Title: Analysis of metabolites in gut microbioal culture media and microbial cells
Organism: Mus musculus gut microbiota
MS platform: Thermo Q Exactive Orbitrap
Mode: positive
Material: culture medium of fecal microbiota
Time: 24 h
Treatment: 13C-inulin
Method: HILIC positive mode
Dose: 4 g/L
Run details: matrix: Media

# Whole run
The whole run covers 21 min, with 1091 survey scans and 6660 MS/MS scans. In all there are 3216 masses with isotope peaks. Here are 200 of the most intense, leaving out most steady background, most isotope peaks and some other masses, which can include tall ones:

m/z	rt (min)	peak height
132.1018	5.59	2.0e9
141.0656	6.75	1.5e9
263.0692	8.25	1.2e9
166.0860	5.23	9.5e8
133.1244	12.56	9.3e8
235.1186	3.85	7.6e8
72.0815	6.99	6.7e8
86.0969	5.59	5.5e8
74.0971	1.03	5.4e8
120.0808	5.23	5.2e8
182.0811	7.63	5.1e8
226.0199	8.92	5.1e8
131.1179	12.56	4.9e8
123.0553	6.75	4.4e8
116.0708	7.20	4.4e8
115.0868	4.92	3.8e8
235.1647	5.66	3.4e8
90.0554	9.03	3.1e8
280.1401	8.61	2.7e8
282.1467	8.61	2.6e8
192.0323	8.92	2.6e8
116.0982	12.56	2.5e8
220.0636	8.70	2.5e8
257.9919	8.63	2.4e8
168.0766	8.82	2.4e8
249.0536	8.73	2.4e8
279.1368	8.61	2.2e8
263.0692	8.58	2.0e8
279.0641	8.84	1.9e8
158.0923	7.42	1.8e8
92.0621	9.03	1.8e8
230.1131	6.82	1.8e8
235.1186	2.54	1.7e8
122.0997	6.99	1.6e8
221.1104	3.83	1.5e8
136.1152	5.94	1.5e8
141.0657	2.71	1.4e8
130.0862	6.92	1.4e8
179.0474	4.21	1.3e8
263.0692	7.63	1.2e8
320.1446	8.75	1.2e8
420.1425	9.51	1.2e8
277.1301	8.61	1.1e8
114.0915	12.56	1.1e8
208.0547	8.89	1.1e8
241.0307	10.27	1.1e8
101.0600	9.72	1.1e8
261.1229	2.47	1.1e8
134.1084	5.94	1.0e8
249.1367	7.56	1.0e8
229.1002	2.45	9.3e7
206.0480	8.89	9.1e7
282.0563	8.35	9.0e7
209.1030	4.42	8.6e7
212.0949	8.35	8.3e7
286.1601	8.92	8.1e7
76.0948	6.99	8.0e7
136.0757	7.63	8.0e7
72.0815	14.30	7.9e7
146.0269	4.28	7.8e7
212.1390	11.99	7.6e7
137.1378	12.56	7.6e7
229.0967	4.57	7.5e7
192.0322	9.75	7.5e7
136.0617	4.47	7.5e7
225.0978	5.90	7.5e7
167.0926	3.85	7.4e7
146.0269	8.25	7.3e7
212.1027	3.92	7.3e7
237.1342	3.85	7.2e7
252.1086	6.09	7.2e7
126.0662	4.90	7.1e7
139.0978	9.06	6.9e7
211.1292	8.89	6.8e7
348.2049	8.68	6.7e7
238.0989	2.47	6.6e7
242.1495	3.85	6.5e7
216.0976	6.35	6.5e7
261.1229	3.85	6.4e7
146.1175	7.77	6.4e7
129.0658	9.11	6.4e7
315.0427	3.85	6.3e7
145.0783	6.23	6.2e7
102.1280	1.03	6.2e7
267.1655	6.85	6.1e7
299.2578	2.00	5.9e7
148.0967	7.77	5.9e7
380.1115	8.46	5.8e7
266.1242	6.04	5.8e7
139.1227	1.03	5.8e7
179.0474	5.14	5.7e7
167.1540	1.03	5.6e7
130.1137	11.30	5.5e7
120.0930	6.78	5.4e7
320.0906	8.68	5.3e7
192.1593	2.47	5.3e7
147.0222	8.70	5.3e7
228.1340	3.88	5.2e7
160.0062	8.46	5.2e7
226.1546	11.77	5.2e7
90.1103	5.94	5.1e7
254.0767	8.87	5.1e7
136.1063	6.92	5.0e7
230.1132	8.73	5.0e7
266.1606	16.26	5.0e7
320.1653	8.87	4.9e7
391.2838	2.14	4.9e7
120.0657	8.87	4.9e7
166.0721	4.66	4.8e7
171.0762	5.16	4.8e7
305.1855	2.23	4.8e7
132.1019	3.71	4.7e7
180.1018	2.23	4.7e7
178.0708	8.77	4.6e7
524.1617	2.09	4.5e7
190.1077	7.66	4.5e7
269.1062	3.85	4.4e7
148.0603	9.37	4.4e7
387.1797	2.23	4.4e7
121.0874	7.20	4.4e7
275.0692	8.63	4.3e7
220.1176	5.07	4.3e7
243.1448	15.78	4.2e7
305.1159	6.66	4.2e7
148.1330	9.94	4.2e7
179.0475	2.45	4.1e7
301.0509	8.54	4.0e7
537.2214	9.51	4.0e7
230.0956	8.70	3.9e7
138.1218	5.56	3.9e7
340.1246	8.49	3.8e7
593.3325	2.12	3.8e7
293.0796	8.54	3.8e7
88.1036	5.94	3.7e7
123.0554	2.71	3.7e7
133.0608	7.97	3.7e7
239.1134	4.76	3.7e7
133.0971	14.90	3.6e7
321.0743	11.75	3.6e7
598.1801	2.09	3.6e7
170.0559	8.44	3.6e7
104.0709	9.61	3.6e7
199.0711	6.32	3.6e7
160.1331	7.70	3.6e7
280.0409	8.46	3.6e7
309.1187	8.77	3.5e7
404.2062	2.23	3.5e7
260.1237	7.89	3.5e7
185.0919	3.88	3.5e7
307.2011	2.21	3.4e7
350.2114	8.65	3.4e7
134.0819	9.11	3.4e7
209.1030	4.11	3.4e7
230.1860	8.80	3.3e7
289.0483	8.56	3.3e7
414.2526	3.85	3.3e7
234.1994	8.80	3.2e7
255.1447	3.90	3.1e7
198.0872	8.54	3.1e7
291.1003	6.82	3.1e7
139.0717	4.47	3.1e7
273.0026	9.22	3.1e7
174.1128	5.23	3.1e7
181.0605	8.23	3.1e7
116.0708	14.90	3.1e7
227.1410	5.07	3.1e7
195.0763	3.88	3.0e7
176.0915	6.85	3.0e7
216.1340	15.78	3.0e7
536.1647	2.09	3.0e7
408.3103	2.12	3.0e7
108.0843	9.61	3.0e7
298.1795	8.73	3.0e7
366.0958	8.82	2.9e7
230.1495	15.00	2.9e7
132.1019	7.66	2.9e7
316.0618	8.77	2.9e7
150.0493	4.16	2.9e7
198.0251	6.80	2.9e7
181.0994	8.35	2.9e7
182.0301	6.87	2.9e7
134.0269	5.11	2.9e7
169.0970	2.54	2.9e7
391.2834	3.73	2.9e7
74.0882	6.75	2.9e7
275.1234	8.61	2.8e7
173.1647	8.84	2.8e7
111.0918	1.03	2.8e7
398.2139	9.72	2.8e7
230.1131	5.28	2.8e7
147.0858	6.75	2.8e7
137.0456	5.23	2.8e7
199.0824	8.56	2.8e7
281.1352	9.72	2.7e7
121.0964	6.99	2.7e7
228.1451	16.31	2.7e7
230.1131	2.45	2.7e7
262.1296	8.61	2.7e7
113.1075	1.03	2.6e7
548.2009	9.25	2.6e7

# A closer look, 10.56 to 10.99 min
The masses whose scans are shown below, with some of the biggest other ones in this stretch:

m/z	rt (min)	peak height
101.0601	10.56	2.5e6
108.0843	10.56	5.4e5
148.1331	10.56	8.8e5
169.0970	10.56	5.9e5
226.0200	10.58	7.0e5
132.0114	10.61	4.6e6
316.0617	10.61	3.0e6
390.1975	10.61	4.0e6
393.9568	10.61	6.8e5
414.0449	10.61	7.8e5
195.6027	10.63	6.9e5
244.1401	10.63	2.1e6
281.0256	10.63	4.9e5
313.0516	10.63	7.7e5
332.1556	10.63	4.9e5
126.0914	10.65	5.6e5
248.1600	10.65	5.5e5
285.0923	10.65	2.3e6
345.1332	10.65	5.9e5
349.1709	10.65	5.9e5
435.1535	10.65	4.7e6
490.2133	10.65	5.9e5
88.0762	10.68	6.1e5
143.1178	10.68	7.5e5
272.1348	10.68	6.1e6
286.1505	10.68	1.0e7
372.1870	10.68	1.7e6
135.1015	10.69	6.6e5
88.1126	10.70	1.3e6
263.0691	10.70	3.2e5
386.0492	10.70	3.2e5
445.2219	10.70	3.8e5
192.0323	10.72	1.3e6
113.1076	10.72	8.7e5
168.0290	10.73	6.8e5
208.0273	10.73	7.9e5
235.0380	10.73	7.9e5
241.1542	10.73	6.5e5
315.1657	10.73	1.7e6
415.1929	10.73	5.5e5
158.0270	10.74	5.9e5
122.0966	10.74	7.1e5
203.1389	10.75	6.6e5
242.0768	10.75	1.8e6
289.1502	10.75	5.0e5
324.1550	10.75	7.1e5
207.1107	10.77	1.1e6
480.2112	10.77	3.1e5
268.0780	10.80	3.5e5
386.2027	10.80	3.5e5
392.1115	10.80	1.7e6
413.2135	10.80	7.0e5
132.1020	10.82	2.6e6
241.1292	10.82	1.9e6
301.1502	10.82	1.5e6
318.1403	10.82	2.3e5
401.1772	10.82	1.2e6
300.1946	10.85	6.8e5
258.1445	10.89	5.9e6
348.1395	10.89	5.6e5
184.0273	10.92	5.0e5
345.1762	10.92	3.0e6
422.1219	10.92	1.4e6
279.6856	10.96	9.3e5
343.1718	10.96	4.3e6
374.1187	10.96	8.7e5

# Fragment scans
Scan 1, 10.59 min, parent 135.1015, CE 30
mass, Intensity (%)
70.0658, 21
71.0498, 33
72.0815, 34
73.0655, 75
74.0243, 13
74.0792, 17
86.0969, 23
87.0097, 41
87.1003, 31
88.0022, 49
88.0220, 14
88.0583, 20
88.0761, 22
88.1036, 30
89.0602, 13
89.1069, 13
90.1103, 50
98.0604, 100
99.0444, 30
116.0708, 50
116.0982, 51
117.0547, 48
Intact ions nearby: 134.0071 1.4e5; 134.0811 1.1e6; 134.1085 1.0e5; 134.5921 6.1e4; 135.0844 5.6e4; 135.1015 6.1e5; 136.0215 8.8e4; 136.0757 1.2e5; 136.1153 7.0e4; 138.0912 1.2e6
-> Neutral losses: C2H6O to 89.0602. By mass alone: 89.0602 C4H9O2+, 88.0761 C4H10NO+, 86.0969 C5H12N+, 73.0655 C4H9O+, 72.0815 C4H10N+, 70.0658 C4H8N+. Commonly read as 86.0969 (leucine or isoleucine immonium), 70.0658 (proline immonium), though other structures fit.

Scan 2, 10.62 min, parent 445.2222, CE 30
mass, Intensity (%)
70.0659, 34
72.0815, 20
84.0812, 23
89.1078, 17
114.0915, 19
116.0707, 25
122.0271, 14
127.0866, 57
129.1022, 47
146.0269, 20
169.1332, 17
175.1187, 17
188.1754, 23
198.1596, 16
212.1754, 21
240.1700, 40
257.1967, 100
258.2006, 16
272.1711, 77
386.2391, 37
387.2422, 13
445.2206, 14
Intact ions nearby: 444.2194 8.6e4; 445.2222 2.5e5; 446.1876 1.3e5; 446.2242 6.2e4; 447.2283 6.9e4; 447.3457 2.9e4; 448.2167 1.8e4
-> By mass alone: 129.1022 C6H13N2O+, 127.0866 C6H11N2O+, 116.0707 C5H10NO2+, 114.0915 C6H12NO+, 89.1078 C4H13N2+, 84.0812 C5H10N+, 72.0815 C4H10N+, 70.0659 C4H8N+. Commonly read as 84.0812 (lysine or pipecolate immonium), 70.0659 (proline immonium), though other structures fit. Ranked ion formulas (unconfirmed): C18H33N6O5S+, score 0.14.

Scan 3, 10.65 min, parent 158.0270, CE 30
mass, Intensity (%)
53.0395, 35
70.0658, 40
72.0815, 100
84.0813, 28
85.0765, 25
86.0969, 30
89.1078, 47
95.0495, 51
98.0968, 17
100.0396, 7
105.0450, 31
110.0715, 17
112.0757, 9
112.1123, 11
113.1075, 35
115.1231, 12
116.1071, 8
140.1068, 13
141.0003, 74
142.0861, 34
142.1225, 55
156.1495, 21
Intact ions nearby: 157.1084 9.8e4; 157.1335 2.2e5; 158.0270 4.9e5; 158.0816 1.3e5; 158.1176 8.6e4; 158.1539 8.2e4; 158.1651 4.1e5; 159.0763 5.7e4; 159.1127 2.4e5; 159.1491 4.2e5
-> Composition C6H8NO2S+; not identified further. Much of the strong signal is not assigned to this ion. The spectrum may be mixed.

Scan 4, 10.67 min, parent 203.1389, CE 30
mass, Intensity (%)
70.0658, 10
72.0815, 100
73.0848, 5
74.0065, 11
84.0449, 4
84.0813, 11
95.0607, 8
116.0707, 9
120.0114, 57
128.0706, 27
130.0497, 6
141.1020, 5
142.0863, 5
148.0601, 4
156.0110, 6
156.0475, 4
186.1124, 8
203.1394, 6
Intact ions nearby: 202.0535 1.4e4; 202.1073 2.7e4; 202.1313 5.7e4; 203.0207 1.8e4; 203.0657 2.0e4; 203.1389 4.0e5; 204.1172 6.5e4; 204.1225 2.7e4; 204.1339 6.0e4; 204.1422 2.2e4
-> Composition C9H19N2O3+; not identified further.
Peaks:
  70.0658 = C4H8N+
  72.0815 = C4H10N+
  84.0449 = C4H6NO+
  84.0813 = C5H10N+
  95.0607 = C5H7N2+
  116.0707 = C5H10NO2+ (loss of C4H9NO)
  128.0706 = C6H10NO2+ (loss of C3H9NO)
  130.0497 = C5H8NO3+ (loss of C4H11N)
  141.1020 = C7H13N2O+ (loss of C2H6O2)
  142.0863 = C7H12NO2+ (loss of C2H7NO)
  186.1124 = C9H16NO3+ (loss of NH3)
  203.1394 = precursor

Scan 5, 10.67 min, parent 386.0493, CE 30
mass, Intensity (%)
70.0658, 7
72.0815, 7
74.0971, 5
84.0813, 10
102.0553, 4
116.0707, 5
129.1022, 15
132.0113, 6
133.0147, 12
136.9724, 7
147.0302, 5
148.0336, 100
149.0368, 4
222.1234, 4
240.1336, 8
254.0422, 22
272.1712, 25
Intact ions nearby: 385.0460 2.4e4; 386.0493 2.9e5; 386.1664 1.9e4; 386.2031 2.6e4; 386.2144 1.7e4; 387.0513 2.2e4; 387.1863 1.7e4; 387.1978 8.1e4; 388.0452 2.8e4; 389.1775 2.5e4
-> By mass alone: 129.1022 C6H13N2O+, 116.0707 C5H10NO2+, 84.0813 C5H10N+, 72.0815 C4H10N+, 70.0658 C4H8N+.

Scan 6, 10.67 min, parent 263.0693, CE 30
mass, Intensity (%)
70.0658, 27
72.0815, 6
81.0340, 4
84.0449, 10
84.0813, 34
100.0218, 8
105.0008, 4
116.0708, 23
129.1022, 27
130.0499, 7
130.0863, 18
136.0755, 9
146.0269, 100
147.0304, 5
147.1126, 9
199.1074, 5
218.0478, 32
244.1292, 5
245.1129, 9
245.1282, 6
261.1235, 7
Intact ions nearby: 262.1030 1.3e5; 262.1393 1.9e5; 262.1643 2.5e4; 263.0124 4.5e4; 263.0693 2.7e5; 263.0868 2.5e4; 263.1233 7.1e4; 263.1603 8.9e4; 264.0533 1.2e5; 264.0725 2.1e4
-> Ion C9H15N2O5S+, likely [M+H]+ of C9H14N2O5S; structure open. Class: Carboxylic acids and derivatives.
Peaks:
  70.0658 = C4H8N+
  72.0815 = C4H10N+
  81.0340 = C5H5O+
  84.0449 = C4H6NO+
  84.0813 = C5H10N+
  100.0218 = C4H6NS+
  105.0008 = C3H5O2S+
  116.0708 = C5H10NO2+
  129.1022 = C6H13N2O+
  130.0499 = C5H8NO3+
  130.0863 = C6H12NO2+
  136.0755 = C8H10NO+
  146.0269 = C5H8NO2S+
  147.1126 = C6H15N2O2+
  199.1074 = C9H15N2O3+ (loss of O2S)
  218.0478 = C8H12NO4S+ (loss of CH3NO)

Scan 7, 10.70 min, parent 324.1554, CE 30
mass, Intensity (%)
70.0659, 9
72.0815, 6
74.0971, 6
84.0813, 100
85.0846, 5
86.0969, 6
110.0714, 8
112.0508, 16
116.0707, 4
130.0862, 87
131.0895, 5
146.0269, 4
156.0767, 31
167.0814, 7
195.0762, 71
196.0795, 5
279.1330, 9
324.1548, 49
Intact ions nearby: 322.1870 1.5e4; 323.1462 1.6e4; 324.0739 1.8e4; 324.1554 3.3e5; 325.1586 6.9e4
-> Ranked ion formulas (unconfirmed): C15H22N3O5+, score 0.68. The first would be C15H21N3O5 as [M+H]+. Assuming C15H22N3O5+: assigned ions: 195.0762 C9H11N2O3+, 167.0814 C8H11N2O2+, 156.0767 C6H10N3O2+, 130.0862 C6H12NO2+, 116.0707 C5H10NO2+, 112.0508 C4H6N3O+, 110.0714 C5H8N3+, 86.0969 C5H12N+, 84.0813 C5H10N+, 74.0971 C4H12N+, 72.0815 C4H10N+, 70.0659 C4H8N+.

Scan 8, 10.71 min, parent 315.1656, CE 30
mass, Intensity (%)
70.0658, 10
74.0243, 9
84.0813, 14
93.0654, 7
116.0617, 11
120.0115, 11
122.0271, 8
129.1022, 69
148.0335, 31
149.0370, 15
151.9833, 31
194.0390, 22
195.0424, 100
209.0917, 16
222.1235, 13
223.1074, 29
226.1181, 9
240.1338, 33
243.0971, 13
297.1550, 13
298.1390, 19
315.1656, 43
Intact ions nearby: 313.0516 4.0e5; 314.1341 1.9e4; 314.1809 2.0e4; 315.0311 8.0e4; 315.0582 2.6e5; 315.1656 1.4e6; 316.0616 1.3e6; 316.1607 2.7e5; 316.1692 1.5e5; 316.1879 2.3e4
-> Ion C13H23N4O5+, likely [M+H-H2O]+ of C13H24N4O6; structure open. A better scan would help confirm this.
Peaks:
  70.0658 = C4H8N+
  74.0243 = C2H4NO2+
  84.0813 = C5H10N+
  93.0654 = C2H9N2O2+
  116.0617 = C9H8+•
  129.1022 = C6H13N2O+
  209.0917 = C10H13N2O3+
  222.1235 = C11H16N3O2+ (loss of C2H7NO3)
  223.1074 = C11H15N2O3+ (loss of C2H8N2O2)
  226.1181 = C10H16N3O3+ (loss of C3H7NO2)
  240.1338 = C11H18N3O3+ (loss of C2H5NO2)
  243.0971 = C10H15N2O5+ (loss of C3H8N2)
  297.1550 = C13H21N4O4+ (loss of H2O)
  298.1390 = C13H20N3O5+ (loss of NH3)
  315.1656 = precursor

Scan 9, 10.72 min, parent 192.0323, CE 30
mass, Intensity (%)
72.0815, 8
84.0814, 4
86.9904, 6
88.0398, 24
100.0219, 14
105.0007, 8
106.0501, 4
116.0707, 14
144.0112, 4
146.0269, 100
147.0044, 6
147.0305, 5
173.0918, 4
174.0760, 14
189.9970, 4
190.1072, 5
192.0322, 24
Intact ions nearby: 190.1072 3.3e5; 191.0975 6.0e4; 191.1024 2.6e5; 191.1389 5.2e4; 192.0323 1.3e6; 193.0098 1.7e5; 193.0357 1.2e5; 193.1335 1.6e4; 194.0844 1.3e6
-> Ion C6H10NO4S+, likely [M+H]+ of C6H9NO4S; structure open. Class: Carboxylic acids and derivatives.
Peaks:
  72.0815 = C4H10N+
  84.0814 = C5H10N+
  86.9904 = C3H3OS+
  88.0398 = C3H6NO2+
  100.0219 = C4H6NS+ (loss of C2H4O4)
  105.0007 = C3H5O2S+ (loss of C3H5NO2)
  106.0501 = C3H8NO3+ (loss of C3H2OS)
  116.0707 = C5H10NO2+ (loss of CO2S)
  144.0112 = C5H6NO2S+ (loss of CH4O2)
  146.0269 = C5H8NO2S+ (loss of CH2O2)
  192.0322 = precursor
Possible structures for C6H9NO4S [M+H]+ (probability):
  thiomorpholine-3,5-dicarboxylic acid, O=C(O)C1CSCC(C(=O)O)N1, p=14%
  2-methyl-1,3-thiazolidine-2,4-dicarboxylic acid, CC1(C(=O)O)NC(C(=O)O)CS1, p=9%
  2-(carboxymethyl)-1,3-thiazolidine-4-carboxylic acid, O=C(O)CC1NC(C(=O)O)CS1, p=5%
  something else, p=72%

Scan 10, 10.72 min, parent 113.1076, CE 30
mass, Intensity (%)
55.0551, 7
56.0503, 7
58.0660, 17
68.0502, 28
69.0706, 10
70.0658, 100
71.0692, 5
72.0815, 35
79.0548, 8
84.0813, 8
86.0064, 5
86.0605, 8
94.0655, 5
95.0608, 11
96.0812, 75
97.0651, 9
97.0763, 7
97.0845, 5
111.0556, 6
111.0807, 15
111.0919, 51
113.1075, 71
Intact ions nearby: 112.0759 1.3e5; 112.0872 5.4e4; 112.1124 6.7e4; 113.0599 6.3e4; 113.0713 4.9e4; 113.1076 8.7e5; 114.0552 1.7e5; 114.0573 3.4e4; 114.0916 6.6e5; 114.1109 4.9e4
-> Composition C6H13N2+; not identified further.
Peaks:
  55.0551 = C4H7+ (loss of C2H6N2)
  56.0503 = C3H6N+ (loss of C3H7N)
  58.0660 = C3H8N+ (loss of C3H5N)
  68.0502 = C4H6N+ (loss of C2H7N)
  69.0706 = C5H9+ (loss of CH4N2)
  70.0658 = C4H8N+ (loss of C2H5N)
  72.0815 = C4H10N+ (loss of C2H3N)
  84.0813 = C5H10N+ (loss of CH3N)
  96.0812 = C6H10N+ (loss of NH3)
  97.0763 = C5H9N2+ (loss of CH4)
  113.1075 = precursor

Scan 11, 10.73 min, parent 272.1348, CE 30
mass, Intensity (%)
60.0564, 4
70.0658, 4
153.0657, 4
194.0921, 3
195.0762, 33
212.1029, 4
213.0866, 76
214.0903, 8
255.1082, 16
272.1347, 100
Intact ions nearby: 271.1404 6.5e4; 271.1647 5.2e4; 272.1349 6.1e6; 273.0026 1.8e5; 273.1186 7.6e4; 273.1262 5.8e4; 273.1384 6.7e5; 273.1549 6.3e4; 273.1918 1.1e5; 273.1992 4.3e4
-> Ion C10H18N5O4+, likely [M+H]+ of C10H17N5O4; structure open. Class: Carboxylic acids and derivatives.
Peaks:
  70.0658 = C4H8N+
  153.0657 = C7H9N2O2+
  194.0921 = C9H12N3O2+ (loss of CH6N2O2)
  195.0762 = C9H11N2O3+ (loss of CH7N3O)
  212.1029 = C9H14N3O3+ (loss of CH4N2O)
  213.0866 = C9H13N2O4+ (loss of CH5N3)
  255.1082 = C10H15N4O4+ (loss of NH3)
  272.1347 = precursor
Possible structures for C10H17N5O4 [M+H]+ (probability):
  cyclo(L-arginyl-aspartyl), N=C(N)NCCCC1NC(=O)C(CC(=O)O)NC1=O, p=30%
  something else, p=70%

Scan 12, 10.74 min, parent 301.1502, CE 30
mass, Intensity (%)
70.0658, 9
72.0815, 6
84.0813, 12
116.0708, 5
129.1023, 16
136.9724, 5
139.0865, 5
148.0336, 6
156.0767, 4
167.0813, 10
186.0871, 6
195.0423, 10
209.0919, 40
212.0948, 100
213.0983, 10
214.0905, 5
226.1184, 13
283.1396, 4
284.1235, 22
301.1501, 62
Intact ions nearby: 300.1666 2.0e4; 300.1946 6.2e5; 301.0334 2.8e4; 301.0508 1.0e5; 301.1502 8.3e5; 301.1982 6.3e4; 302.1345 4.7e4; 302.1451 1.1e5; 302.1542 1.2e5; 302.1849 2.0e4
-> Ion formula probably C12H21N4O5+.
Peaks:
  70.0658 = C4H8N+
  72.0815 = C4H10N+
  84.0813 = C5H10N+
  116.0708 = C5H10NO2+
  129.1023 = C6H13N2O+
  139.0865 = C7H11N2O+
  156.0767 = C6H10N3O2+
  167.0813 = C8H11N2O2+
  186.0871 = C7H12N3O3+
  209.0919 = C10H13N2O3+ (loss of C2H8N2O2)
  226.1184 = C10H16N3O3+ (loss of C2H5NO2)
  283.1396 = C12H19N4O4+ (loss of H2O)
  284.1235 = C12H18N3O5+ (loss of NH3)
  301.1501 = precursor

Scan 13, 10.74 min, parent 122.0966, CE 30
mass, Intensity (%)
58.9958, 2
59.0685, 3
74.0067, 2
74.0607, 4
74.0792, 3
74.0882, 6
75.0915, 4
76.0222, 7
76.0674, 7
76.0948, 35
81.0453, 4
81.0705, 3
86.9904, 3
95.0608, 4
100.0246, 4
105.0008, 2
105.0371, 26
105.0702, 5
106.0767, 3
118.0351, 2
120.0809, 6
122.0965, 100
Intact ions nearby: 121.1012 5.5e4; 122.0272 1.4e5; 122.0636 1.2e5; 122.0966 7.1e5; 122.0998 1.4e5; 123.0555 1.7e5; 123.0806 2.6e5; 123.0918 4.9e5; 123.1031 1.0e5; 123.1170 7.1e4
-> Ion formula probably C8H12N+. This ion alone may not settle the call.

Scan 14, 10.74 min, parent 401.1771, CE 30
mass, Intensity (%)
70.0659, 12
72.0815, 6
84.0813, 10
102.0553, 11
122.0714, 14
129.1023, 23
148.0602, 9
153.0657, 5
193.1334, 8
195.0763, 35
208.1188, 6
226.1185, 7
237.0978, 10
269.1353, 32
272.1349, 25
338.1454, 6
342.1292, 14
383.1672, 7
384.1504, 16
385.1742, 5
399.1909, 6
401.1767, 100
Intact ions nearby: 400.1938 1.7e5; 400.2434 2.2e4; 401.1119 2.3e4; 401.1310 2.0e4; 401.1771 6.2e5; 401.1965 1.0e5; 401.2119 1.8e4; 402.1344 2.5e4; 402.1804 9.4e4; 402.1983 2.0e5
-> Neutral losses: NH3 to 384.1504, H2O to 383.1672, C5H7NO3 to 272.1349, C5H8O4 to 269.1353. By mass alone: 153.0657 C7H9N2O2+, 129.1023 C6H13N2O+, 122.0714 C6H8N3+, 102.0553 C4H8NO2+, 84.0813 C5H10N+, 72.0815 C4H10N+, 70.0659 C4H8N+. Commonly read as 84.0813 (lysine or pipecolate immonium), 70.0659 (proline immonium), though other structures fit. Ranked ion formulas (unconfirmed): C15H25N6O7+, score 0.50.

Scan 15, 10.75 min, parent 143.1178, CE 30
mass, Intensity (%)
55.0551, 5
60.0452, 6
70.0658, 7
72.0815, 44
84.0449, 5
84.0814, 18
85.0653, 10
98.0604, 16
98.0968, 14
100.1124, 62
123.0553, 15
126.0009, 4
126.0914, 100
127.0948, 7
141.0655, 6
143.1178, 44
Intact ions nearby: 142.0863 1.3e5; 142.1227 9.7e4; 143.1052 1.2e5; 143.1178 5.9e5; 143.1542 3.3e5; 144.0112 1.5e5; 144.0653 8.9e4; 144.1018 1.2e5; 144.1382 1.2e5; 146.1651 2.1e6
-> Composition C7H15N2O+; not identified further.
Peaks:
  55.0551 = C4H7+ (loss of C3H8N2O)
  60.0452 = C2H6NO+ (loss of C5H9N)
  70.0658 = C4H8N+ (loss of C3H7NO)
  72.0815 = C4H10N+ (loss of C3H5NO)
  84.0449 = C4H6NO+ (loss of C3H9N)
  84.0814 = C5H10N+ (loss of C2H5NO)
  85.0653 = C5H9O+ (loss of C2H6N2)
  98.0604 = C5H8NO+ (loss of C2H7N)
  98.0968 = C6H12N+ (loss of CH3NO)
  100.1124 = C6H14N+ (loss of HNCO)
  126.0914 = C7H12NO+ (loss of NH3)
  143.1178 = precursor

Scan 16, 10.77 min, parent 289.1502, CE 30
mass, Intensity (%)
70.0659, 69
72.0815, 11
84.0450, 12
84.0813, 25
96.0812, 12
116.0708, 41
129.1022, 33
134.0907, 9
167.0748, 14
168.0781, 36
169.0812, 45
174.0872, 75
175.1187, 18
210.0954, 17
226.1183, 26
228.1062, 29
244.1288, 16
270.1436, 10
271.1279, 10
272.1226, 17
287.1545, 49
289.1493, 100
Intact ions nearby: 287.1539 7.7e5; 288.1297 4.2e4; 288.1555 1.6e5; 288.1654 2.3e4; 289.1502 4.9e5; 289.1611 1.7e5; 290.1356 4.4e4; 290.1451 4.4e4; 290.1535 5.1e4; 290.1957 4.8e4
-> Neutral losses: CH3NO to 244.1288. By mass alone: 174.0872 C6H12N3O3+, 129.1022 C6H13N2O+, 116.0708 C5H10NO2+, 96.0812 C6H10N+, 84.0813 C5H10N+, 84.0450 C4H6NO+, 72.0815 C4H10N+, 70.0659 C4H8N+. Commonly read as 84.0813 (lysine or pipecolate immonium), 84.0450 (glutamate or glutamine fragment), 70.0659 (proline immonium), though other structures fit.

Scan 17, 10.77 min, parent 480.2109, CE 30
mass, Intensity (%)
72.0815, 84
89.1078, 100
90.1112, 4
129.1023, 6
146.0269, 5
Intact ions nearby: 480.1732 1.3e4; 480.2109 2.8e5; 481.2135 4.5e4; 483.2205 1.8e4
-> By mass alone: 129.1023 C6H13N2O+, 89.1078 C4H13N2+, 72.0815 C4H10N+. Ranked ion formulas (unconfirmed): C20H39N3O4PS2+, score 0.21.

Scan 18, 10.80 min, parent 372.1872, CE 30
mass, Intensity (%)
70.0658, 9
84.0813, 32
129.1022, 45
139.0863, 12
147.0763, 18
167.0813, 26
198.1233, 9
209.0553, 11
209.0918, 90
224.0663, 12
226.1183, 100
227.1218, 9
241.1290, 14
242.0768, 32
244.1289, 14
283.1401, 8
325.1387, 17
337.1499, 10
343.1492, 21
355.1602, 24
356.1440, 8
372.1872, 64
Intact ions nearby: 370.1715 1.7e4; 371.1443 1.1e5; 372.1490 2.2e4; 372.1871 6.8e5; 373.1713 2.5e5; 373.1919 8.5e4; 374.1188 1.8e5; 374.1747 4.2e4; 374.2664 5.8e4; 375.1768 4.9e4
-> Composition C15H26N5O6+; not identified further.
Peaks:
  70.0658 = C4H8N+
  84.0813 = C5H10N+
  129.1022 = C6H13N2O+
  139.0863 = C7H11N2O+
  147.0763 = C5H11N2O3+
  167.0813 = C8H11N2O2+
  198.1233 = C9H16N3O2+
  209.0553 = C9H9N2O4+
  209.0918 = C10H13N2O3+
  224.0663 = C9H10N3O4+
  226.1183 = C10H16N3O3+
  241.1290 = C10H17N4O3+
  242.0768 = C9H12N3O5+
  244.1289 = C10H18N3O4+
  283.1401 = C12H19N4O4+ (loss of C3H7NO2)
  337.1499 = C15H21N4O5+ (loss of H2O + NH3)
  343.1492 = C13H21N5O6+•
  372.1872 = precursor

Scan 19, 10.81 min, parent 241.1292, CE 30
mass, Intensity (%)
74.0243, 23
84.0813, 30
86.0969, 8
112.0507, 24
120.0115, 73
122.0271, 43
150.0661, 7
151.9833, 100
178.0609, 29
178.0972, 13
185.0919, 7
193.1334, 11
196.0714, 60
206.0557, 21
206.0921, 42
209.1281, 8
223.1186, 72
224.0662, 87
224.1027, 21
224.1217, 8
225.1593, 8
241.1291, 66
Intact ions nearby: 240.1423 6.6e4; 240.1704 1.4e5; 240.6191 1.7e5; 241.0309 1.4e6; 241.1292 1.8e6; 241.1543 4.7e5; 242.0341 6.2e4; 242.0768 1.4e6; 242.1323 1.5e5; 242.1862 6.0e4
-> Ion C10H17N4O3+, likely [M+H]+ of C10H16N4O3; structure open. The spectrum may be mixed.

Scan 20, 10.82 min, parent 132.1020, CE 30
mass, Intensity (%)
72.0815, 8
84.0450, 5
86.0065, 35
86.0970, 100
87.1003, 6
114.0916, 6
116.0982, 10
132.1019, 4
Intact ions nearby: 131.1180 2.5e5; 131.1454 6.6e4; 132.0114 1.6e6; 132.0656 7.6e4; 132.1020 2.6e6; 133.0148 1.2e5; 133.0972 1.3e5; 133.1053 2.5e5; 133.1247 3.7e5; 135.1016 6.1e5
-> Composition C6H14NO2+; not identified further. Class: Carboxylic acids and derivatives. Possibly formed in the source.
Peaks:
  72.0815 = C4H10N+ (loss of C2H4O2)
  84.0450 = C4H6NO+
  86.0970 = C5H12N+ (loss of CH2O2)
  114.0916 = C6H12NO+ (loss of H2O)
  132.1019 = precursor

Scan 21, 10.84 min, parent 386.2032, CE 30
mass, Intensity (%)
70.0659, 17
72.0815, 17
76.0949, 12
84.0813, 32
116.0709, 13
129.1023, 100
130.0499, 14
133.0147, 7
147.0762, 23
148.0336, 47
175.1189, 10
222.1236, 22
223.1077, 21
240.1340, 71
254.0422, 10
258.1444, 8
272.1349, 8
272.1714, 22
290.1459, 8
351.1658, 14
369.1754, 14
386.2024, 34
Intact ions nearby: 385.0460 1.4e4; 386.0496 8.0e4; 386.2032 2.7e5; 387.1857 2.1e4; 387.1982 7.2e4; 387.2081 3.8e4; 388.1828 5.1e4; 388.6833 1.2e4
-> Ion C16H28N5O6+, likely [M+H]+ of C16H27N5O6; structure open. Class: Polypeptides.
Peaks:
  70.0659 = C4H8N+
  72.0815 = C4H10N+
  84.0813 = C5H10N+
  116.0709 = C5H10NO2+
  129.1023 = C6H13N2O+
  130.0499 = C5H8NO3+
  147.0762 = C5H11N2O3+
  175.1189 = C6H15N4O2+
  222.1236 = C11H16N3O2+
  223.1077 = C11H15N2O3+
  240.1340 = C11H18N3O3+
  258.1444 = C11H20N3O4+
  272.1349 = C10H18N5O4+
  272.1714 = C11H22N5O3+
  290.1459 = C10H20N5O5+ (loss of C6H8O)
  351.1658 = C16H23N4O5+ (loss of H2O + NH3)
  386.2024 = precursor
Possible structures (probability):
  NCCCCC(NC(=O)C1CCC(=O)N1)C(=O)NC(CCC(N)=O)C(=O)O as [M+H]+ (in silico), p=19%
  Glu-Lys-Gln, NCCCCC(NC(=O)C(N)CCC(=O)O)C(=O)NC(CCC(N)=O)C(=O)O as [M+H-H2O]+, p=4%
  something else, p=77%

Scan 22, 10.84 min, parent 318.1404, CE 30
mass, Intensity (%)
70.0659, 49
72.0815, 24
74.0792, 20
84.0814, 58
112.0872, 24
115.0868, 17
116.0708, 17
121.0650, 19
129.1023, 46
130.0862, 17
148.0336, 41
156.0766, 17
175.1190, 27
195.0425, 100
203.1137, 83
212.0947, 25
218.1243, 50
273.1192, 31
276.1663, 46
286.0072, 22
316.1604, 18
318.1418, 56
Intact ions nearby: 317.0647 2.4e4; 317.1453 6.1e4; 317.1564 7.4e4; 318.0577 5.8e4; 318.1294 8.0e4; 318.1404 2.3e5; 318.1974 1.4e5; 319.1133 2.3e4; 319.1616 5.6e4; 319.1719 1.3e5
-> Neutral losses: CH3NO to 273.1192. By mass alone: 156.0766 C6H10N3O2+, 129.1023 C6H13N2O+, 116.0708 C5H10NO2+, 115.0868 C5H11N2O+, 112.0872 C5H10N3+, 84.0814 C5H10N+, 72.0815 C4H10N+, 70.0659 C4H8N+. Commonly read as 84.0814 (lysine or pipecolate immonium), 70.0659 (proline immonium), though other structures fit. The spectrum may be mixed.

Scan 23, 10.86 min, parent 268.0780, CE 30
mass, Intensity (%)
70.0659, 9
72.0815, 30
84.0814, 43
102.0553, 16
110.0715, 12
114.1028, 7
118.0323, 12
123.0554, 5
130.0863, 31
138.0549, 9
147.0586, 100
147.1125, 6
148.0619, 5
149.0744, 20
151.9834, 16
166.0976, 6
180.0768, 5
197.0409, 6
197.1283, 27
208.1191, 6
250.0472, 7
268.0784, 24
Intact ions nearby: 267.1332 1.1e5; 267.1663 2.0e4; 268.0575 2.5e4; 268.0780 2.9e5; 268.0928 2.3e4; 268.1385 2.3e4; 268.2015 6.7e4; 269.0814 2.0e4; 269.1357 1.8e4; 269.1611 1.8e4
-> Ion C8H18N3O3S2+, likely [M+H]+ of C8H17N3O3S2; structure open. Class: Carboxylic acids and derivatives. A better scan would help confirm this.
Peaks:
  70.0659 = C4H8N+
  72.0815 = C4H10N+
  84.0814 = C5H10N+
  102.0553 = C4H8NO2+
  110.0715 = C5H8N3+
  114.1028 = C5H12N3+
  118.0323 = C4H8NOS+
  123.0554 = C6H7N2O+
  130.0863 = C6H12NO2+
  138.0549 = C7H8NO2+
  147.0586 = C5H11N2OS+
  147.1125 = C6H15N2O2+
  149.0744 = C5H13N2OS+
  151.9834 = C3H6NO2S2+
  166.0976 = C8H12N3O+
  197.0409 = C5H13N2O2S2+ (loss of C3H5NO)
  268.0784 = precursor
Possible structures for C8H17N3O3S2 [M+H]+ (probability):
  NCCC(=O)NCCSSCC(N)C(=O)O (in silico), p=17%
  something else, p=83%

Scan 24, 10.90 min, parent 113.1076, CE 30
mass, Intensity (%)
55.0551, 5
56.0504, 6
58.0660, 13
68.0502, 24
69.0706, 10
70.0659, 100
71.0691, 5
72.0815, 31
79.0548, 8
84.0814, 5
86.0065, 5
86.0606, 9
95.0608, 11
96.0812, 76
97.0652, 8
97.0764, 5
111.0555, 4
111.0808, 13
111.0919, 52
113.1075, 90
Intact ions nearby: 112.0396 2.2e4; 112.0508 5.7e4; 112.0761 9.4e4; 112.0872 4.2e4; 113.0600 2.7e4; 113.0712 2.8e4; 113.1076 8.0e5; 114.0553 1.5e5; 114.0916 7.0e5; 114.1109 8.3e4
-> Composition C6H13N2+; not identified further.
Peaks:
  55.0551 = C4H7+ (loss of C2H6N2)
  56.0504 = C3H6N+ (loss of C3H7N)
  58.0660 = C3H8N+ (loss of C3H5N)
  68.0502 = C4H6N+ (loss of C2H7N)
  69.0706 = C5H9+ (loss of CH4N2)
  70.0659 = C4H8N+ (loss of C2H5N)
  72.0815 = C4H10N+ (loss of C2H3N)
  84.0814 = C5H10N+ (loss of CH3N)
  96.0812 = C6H10N+ (loss of NH3)
  97.0764 = C5H9N2+ (loss of CH4)
  113.1075 = precursor

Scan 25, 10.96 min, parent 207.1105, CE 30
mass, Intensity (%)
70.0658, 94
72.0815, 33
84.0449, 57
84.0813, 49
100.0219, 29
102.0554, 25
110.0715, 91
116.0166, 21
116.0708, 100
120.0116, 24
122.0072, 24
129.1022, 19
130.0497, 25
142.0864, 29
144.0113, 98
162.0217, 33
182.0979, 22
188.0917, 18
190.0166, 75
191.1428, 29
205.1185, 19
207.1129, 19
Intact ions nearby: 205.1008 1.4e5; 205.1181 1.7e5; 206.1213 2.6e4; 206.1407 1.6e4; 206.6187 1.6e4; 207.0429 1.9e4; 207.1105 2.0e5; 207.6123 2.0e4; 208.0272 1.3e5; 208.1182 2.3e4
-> By mass alone: 142.0864 C7H12NO2+, 130.0497 C5H8NO3+, 129.1022 C6H13N2O+, 116.0708 C5H10NO2+, 102.0554 C4H8NO2+, 84.0813 C5H10N+, 84.0449 C4H6NO+, 72.0815 C4H10N+, 70.0658 C4H8N+. Commonly read as 84.0813 (lysine or pipecolate immonium), 84.0449 (glutamate or glutamine fragment), 70.0658 (proline immonium), though other structures fit.

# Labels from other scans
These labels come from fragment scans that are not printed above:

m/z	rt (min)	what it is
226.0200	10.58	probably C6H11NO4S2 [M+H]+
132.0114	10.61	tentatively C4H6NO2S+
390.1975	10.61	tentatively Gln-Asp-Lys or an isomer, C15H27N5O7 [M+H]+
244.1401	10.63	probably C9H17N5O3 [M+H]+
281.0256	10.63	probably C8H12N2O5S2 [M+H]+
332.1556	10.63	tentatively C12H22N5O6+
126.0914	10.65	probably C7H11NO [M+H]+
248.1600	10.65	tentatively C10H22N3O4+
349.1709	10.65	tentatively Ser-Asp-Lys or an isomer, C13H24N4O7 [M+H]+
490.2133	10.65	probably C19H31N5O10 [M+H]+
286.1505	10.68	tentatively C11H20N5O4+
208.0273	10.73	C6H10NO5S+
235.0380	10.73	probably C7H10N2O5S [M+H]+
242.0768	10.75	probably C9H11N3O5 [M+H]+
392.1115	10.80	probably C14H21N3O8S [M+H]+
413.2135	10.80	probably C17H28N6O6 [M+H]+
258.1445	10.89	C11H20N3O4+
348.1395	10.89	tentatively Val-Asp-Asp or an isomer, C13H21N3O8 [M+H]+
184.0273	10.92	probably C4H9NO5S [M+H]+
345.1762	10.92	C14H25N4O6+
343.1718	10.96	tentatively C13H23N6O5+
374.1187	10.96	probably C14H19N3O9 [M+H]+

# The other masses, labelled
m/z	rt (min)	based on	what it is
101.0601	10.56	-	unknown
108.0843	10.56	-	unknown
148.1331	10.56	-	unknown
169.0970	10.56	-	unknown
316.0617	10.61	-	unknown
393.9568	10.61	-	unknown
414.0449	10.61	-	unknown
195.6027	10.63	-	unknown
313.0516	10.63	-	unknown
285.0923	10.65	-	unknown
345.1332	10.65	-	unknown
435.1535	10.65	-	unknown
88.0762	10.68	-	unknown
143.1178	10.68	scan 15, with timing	probably [M+NH4]+ of the molecule that gives 126.0914 (C7H11NO)
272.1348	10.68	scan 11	probably C10H17N5O4 [M+H]+
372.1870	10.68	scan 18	C15H26N5O6+
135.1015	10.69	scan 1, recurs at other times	unknown (perhaps background, or a peak's tail)
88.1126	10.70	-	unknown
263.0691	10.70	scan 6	probably C9H14N2O5S [M+H]+
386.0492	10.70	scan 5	unknown
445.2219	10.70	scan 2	unknown
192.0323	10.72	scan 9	probably C6H9NO4S [M+H]+
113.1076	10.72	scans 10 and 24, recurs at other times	C6H13N2+ (perhaps background, or a peak's tail)
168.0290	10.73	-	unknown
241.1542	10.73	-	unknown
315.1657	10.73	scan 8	probably C13H24N4O6 [M+H-H2O]+
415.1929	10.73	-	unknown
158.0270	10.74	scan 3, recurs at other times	probably C6H8NO2S+ (the spectrum may be mixed) (perhaps background, or a peak's tail)
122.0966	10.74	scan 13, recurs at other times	tentatively C8H12N+ (perhaps background, or a peak's tail)
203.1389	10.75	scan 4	C9H19N2O3+
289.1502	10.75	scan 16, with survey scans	probably an isotope peak of 286.1505
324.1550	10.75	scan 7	unknown
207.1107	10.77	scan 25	unknown
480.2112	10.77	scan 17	unknown
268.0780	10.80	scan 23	probably C8H17N3O3S2 [M+H]+
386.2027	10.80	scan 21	probably C16H27N5O6 [M+H]+
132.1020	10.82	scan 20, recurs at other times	C6H14NO2+ (perhaps background, or a peak's tail)
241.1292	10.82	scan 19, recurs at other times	probably C10H16N4O3 [M+H]+ (the spectrum may be mixed) (perhaps background, or a peak's tail)
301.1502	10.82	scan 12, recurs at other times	tentatively C12H21N4O5+ (perhaps background, or a peak's tail)
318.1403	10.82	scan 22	unknown
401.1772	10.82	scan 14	unknown
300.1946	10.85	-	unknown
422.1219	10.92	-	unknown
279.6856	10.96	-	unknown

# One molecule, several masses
- At 10.65 min, 2 masses probably come from one molecule, C7H11NO: 126.0914 [M+H]+ and 143.1178 [M+NH4]+.